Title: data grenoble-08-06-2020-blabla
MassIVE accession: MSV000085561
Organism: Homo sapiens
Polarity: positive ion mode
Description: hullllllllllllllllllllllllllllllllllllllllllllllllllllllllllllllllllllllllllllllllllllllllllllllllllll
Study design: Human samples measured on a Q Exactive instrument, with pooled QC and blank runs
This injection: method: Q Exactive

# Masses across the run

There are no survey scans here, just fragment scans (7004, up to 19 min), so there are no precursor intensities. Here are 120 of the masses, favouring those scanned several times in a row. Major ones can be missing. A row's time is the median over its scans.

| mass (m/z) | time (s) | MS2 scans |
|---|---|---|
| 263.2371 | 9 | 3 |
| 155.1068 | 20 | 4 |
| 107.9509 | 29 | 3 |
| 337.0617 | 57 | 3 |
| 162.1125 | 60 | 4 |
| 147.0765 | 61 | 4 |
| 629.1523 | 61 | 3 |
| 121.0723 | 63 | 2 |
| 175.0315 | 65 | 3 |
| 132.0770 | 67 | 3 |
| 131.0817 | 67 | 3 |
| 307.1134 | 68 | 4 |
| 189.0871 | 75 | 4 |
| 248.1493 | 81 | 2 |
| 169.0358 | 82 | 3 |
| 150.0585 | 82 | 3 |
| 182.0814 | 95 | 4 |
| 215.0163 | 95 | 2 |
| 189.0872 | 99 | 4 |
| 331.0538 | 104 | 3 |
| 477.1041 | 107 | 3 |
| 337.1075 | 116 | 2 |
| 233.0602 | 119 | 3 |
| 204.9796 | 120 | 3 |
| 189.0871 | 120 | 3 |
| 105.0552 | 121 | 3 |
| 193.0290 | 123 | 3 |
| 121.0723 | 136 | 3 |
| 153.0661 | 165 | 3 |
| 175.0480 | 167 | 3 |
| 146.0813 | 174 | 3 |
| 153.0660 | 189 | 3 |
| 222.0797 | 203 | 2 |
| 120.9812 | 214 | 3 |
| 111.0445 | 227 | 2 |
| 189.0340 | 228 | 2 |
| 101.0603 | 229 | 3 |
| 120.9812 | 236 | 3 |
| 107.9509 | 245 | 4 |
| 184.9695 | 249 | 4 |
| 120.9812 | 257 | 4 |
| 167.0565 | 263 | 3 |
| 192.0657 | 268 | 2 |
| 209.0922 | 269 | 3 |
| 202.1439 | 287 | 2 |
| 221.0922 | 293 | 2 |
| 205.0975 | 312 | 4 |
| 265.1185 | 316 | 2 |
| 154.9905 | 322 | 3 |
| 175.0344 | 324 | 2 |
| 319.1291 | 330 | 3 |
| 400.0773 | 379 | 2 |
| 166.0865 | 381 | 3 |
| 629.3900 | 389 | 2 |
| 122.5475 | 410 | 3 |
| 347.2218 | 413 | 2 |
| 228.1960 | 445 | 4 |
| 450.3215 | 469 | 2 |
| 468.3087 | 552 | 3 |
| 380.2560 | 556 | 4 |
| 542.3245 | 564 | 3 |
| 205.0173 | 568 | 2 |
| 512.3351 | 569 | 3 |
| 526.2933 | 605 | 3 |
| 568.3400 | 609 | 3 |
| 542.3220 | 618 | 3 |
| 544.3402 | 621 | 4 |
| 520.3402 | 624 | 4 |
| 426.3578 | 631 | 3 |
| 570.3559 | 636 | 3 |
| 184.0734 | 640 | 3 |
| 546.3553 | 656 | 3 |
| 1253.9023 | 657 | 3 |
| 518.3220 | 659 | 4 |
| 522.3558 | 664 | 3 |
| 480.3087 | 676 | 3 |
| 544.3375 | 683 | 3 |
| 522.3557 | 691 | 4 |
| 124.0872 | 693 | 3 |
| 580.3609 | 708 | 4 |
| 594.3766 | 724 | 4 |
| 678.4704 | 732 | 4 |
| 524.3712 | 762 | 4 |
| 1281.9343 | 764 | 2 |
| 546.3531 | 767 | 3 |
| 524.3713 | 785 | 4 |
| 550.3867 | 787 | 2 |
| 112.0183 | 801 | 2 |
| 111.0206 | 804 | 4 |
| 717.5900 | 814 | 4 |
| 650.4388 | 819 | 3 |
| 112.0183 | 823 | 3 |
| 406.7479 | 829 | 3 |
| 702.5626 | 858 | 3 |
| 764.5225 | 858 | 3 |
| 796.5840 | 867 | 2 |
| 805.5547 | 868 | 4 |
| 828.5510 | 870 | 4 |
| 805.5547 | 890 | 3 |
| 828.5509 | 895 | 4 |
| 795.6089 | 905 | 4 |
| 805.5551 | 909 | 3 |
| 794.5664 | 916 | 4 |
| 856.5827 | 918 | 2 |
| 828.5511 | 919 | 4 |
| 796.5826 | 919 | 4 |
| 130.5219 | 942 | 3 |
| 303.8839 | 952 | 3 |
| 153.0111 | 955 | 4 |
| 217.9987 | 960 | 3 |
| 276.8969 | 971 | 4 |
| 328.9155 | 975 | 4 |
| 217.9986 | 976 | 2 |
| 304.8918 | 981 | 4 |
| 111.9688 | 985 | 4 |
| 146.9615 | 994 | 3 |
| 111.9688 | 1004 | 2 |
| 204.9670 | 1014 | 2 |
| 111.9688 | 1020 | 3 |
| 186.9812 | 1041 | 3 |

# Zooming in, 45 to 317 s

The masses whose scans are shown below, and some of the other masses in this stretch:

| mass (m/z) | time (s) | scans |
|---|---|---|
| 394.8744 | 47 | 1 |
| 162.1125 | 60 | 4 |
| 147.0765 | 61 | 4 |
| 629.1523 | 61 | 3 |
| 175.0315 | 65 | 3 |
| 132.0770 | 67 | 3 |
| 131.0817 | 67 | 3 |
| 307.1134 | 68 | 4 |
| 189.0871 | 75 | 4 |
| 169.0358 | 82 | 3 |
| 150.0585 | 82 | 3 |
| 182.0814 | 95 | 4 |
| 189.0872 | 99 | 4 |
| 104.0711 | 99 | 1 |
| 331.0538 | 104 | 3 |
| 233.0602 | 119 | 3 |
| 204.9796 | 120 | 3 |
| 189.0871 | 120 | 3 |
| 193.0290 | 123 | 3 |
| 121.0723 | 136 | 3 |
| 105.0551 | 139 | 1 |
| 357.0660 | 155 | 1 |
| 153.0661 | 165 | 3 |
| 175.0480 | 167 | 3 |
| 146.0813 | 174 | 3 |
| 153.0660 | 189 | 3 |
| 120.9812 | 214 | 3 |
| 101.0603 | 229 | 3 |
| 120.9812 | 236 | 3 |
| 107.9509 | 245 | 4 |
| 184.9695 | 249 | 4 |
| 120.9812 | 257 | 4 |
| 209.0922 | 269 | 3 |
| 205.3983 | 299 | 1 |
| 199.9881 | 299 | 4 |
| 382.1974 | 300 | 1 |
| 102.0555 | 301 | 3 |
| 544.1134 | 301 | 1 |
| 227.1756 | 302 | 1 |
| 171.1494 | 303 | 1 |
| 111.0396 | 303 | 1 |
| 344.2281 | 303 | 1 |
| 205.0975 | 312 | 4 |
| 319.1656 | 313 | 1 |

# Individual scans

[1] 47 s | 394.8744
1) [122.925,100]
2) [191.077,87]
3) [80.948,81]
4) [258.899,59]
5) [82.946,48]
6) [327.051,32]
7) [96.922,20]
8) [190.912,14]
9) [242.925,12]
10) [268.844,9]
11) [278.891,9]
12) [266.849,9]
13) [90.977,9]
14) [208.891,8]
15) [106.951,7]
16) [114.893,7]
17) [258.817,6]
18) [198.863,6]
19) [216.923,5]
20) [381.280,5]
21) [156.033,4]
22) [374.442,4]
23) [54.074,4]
Likely inorganic or metal-containing ion. Estimated probability 0.80.

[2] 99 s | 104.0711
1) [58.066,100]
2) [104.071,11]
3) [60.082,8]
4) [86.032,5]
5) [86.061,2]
Best ion formula, uncertain: C4H10NO2+. Possibly formed in the source. Estimated probability 0.90.
Peak assignments: 58.066 C3H8N+ (CH2O2 lost); 60.082 C3H10N+ (CO2 lost); 104.071 C4H10NO2+ precursor

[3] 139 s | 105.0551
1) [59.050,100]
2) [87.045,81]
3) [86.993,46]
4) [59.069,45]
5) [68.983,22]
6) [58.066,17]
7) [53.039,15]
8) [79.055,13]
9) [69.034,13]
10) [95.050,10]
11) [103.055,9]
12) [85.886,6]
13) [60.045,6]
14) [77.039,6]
Ion C4H9O3+, likely [M+H]+ of C4H8O3; structure open. Estimated probability 0.71.
Chance of each structure for C4H8O3 [M+H]+: 4-Hydroxybutyric acid, O=C(O)CCCO 0.11; something else 0.89
Peak assignments: 59.050 C3H7O+ (CH2O2 lost); 69.034 C4H5O+ (2 H2O lost); 87.045 C4H7O2+ (H2O lost)

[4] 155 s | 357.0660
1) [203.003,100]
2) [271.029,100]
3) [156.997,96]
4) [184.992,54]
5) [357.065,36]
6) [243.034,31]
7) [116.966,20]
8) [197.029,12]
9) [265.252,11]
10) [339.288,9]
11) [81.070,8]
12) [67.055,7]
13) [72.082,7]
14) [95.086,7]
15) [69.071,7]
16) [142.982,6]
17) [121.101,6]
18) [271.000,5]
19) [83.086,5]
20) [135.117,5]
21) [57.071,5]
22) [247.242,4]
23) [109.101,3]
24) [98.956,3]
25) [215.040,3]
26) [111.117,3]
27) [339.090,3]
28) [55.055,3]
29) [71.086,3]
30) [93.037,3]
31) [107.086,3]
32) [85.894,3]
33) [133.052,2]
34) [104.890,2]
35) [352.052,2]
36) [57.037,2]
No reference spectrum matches. No formula scored well. Small ions: 121.101 C9H13+, 95.086 C7H11+, 81.070 C6H9+, 72.082 C4H10N+, 69.071 C5H9+, 67.055 C5H7+.

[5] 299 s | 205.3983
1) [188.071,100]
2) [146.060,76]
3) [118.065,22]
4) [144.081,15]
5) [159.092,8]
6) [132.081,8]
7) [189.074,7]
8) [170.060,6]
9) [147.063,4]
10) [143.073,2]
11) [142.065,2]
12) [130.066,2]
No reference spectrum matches. No formula scored well.

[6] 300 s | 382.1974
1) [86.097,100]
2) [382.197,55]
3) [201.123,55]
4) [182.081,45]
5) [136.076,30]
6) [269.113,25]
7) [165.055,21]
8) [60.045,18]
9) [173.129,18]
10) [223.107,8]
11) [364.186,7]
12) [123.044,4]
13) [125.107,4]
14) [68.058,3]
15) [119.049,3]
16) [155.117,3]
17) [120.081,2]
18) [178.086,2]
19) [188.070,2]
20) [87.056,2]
[M+H]+ of C18H27N3O6; a weak lead is Ile-Ser-Tyr, CCC(C)C(N)C(=O)NC(CO)C(=O)NC(Cc1ccc(O)cc1)C(=O)O or something close to it. Estimated probability 0.53. Class: Polypeptides.
Peak assignments: 60.045 C2H6NO+; 86.097 C5H12N+; 136.076 C8H10NO+; 165.055 C9H9O3+; 173.129 C8H17N2O2+; 182.081 C9H12NO3+; 201.123 C9H17N2O3+; 382.197 C18H28N3O6+ precursor

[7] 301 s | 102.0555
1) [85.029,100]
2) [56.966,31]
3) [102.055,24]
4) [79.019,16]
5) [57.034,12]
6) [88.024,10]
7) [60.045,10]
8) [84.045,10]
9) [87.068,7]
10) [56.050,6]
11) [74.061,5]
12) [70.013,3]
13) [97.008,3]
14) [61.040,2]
Ion C4H8NO2+, likely [M+H]+ of C4H7NO2; structure open. Estimated probability 0.75.
Chance of each structure for C4H7NO2 [M+H]+: Acetoacetamide, CC(=O)CC(N)=O 0.27; something else 0.73
Peak assignments: 56.050 C3H6N+ (CH2O2 lost); 57.034 C3H5O+ (CH3NO lost); 60.045 C2H6NO+ (C2H2O lost); 74.061 C3H8NO+ (CO lost); 84.045 C4H6NO+ (H2O lost); 85.029 C4H5O2+ (NH3 lost); 102.055 C4H8NO2+ precursor

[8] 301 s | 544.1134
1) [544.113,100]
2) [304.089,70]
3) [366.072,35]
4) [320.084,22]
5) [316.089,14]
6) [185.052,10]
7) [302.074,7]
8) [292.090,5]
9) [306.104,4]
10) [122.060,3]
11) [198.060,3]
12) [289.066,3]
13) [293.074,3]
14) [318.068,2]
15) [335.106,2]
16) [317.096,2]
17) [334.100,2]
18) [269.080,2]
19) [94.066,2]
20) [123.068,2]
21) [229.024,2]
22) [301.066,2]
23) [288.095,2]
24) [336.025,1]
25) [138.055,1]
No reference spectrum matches. No formula scored well.

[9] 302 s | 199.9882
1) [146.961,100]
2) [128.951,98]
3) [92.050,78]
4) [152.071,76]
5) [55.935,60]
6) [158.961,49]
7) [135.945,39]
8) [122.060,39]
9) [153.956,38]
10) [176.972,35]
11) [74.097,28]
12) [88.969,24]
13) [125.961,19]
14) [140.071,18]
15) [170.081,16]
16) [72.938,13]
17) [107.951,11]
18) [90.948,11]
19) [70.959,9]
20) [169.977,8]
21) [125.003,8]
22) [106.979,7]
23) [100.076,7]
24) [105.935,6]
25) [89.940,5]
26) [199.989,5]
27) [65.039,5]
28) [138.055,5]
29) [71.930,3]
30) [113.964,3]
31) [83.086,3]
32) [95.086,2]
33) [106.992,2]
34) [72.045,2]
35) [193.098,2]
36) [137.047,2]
Probably not a sample metabolite as such: iron adduct ion, FeC5H8N2O3+. Estimated probability 0.96.

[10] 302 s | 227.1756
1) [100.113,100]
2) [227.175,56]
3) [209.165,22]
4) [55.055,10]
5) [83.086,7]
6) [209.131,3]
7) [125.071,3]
Tentatively 1,8-diazacyclotetradecane-2,7-dione, O=C1CCCCC(=O)NCCCCCCN1 (C12H22N2O2, [M+H]+). Estimated probability 0.63.
Chance of each structure for C12H22N2O2 [M+H]+: 1,8-diazacyclotetradecane-2,7-dione, O=C1CCCCC(=O)NCCCCCCN1 0.63; something else 0.37
Peak assignments: 55.055 C4H7+; 83.086 C6H11+; 100.113 C6H14N+; 209.165 C12H21N2O+ (H2O lost); 227.175 C12H23N2O2+ precursor

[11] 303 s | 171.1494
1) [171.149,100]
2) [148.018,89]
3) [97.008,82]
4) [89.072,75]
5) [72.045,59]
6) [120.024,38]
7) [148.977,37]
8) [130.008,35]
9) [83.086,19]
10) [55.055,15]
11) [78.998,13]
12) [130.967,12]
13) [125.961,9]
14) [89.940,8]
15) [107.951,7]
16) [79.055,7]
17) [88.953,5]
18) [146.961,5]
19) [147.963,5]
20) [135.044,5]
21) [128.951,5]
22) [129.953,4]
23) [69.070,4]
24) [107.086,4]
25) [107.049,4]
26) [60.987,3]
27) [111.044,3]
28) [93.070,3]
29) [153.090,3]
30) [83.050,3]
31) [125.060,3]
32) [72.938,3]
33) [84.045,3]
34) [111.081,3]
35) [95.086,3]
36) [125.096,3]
Ion C9H19N2O+, likely [M+H]+ of C9H18N2O; structure open. Some main peaks are unassigned, so the spectrum may be mixed.

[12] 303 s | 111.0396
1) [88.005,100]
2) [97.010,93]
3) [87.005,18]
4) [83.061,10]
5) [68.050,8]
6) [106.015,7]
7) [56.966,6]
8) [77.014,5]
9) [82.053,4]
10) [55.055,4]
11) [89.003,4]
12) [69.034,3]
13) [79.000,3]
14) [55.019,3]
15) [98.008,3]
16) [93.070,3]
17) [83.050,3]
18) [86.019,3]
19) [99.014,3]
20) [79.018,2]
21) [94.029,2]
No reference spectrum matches. No formula scored well.

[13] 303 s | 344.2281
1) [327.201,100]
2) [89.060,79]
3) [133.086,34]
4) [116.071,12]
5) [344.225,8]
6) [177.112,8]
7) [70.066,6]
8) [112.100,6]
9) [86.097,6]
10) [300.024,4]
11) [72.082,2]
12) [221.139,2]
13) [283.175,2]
heptaethylene glycol, OCCOCCOCCOCCOCCOCCOCCO; C14H30O8, [M+NH4]+. No standard was run. Estimated probability 0.92.
Chance of each structure for C14H30O8 [M+NH4]+: heptaethylene glycol, OCCOCCOCCOCCOCCOCCOCCO 0.92; something else 0.08
Peak assignments: 89.060 C4H9O2+ (piece *CCOCCO); 133.086 C6H13O3+ (piece *CCOCCOCCO); 177.112 C8H17O4+ (piece *CCOCCOCCOCCO); 344.225 C14H34NO8+ precursor

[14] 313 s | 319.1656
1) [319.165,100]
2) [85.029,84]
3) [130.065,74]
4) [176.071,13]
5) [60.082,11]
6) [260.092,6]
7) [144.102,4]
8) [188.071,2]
Tentatively C[N+](C)(C)CC(CC(=O)[O-])OC(=O)Cc1c[nH]c2ccccc12 (C17H22N2O4, [M+H]+). Estimated probability 0.62.
Chance of each structure for C17H22N2O4 [M+H]+: C[N+](C)(C)CC(CC(=O)[O-])OC(=O)Cc1c[nH]c2ccccc12 0.62; something else 0.38
Peak assignments: 60.082 C3H10N+; 85.029 C4H5O2+; 130.065 C9H8N+; 144.102 C7H14NO2+; 176.071 C10H10NO2+; 319.165 C17H23N2O4+ precursor

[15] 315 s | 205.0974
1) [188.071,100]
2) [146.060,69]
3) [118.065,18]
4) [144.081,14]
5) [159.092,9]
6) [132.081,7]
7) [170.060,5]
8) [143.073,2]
[M+H]+ of C11H12N2O2, probably Tryptophan, NC(Cc1c[nH]c2ccccc12)C(=O)O. Estimated probability 0.84. Class: Indoles and derivatives.
Chance of each structure for C11H12N2O2 [M+H]+: Tryptophan, NC(Cc1c[nH]c2ccccc12)C(=O)O 0.84; something else 0.16
Peak assignments: 118.065 C8H8N+ (piece *c1c[nH]c2ccccc12); 132.081 C9H10N+ (piece *Cc1c[nH]c2ccccc12); 144.081 C10H10N+ (CH3NO2 lost); 146.060 C9H8NO+ (C2H5NO lost); 159.092 C10H11N2+ tryptophan immonium; 170.060 C11H8NO+ (H2O + NH3 lost); 188.071 C11H10NO2+ (NH3 lost)

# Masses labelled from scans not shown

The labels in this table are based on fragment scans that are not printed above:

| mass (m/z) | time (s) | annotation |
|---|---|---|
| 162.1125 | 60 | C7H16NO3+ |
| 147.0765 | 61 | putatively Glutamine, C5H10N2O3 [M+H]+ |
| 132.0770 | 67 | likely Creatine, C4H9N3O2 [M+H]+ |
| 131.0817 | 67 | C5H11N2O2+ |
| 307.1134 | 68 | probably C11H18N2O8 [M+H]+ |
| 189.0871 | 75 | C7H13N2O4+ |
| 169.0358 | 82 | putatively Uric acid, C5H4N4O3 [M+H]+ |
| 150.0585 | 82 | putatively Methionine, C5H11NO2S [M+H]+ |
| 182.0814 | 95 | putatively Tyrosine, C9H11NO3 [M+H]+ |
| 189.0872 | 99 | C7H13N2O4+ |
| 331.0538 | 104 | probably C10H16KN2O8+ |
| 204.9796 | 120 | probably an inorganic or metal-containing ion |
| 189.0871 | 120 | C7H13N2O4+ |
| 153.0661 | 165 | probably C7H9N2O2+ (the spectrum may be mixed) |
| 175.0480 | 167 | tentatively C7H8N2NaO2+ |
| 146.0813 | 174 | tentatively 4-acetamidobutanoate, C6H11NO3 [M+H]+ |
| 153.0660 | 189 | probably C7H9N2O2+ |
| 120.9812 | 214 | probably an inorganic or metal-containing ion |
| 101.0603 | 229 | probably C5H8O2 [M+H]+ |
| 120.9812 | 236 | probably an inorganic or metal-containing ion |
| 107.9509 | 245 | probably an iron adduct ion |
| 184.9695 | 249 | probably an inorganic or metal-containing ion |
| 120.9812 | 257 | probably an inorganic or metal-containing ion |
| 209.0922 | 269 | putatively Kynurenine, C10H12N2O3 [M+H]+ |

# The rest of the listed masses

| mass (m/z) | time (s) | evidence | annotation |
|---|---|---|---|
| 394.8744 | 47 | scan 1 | probably an inorganic or metal-containing ion |
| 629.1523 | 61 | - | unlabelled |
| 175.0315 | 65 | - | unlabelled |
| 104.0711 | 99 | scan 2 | tentatively C4H10NO2+ |
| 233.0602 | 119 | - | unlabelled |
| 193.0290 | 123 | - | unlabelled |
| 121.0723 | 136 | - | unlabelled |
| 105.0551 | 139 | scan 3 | probably C4H8O3 [M+H]+ |
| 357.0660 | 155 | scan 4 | unlabelled |
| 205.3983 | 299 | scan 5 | unlabelled |
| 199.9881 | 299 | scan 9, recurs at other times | probably an iron adduct ion (perhaps background, or a peak's tail) |
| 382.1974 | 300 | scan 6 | tentatively Ile-Ser-Tyr or an isomer, C18H27N3O6 [M+H]+ |
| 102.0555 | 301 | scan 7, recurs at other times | probably C4H7NO2 [M+H]+ (perhaps background, or a peak's tail) |
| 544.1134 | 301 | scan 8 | unlabelled |
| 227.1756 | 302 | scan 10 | tentatively 1,8-diazacyclotetradecane-2,7-dione, C12H22N2O2 [M+H]+, usually a lab contaminant |
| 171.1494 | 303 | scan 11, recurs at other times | probably C9H18N2O [M+H]+ (the spectrum may be mixed) (perhaps background, or a peak's tail) |
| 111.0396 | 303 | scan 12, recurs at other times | unlabelled (perhaps background, or a peak's tail) |
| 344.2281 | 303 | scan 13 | heptaethylene glycol, C14H30O8 [M+NH4]+, usually a lab contaminant |
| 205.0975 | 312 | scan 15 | likely Tryptophan, C11H12N2O2 [M+H]+ |
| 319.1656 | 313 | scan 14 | tentatively C[N+](C)(C)CC(CC(=O)[O-])OC(=O)Cc1c[nH]c2ccccc12, C17H22N2O4 [M+H]+ |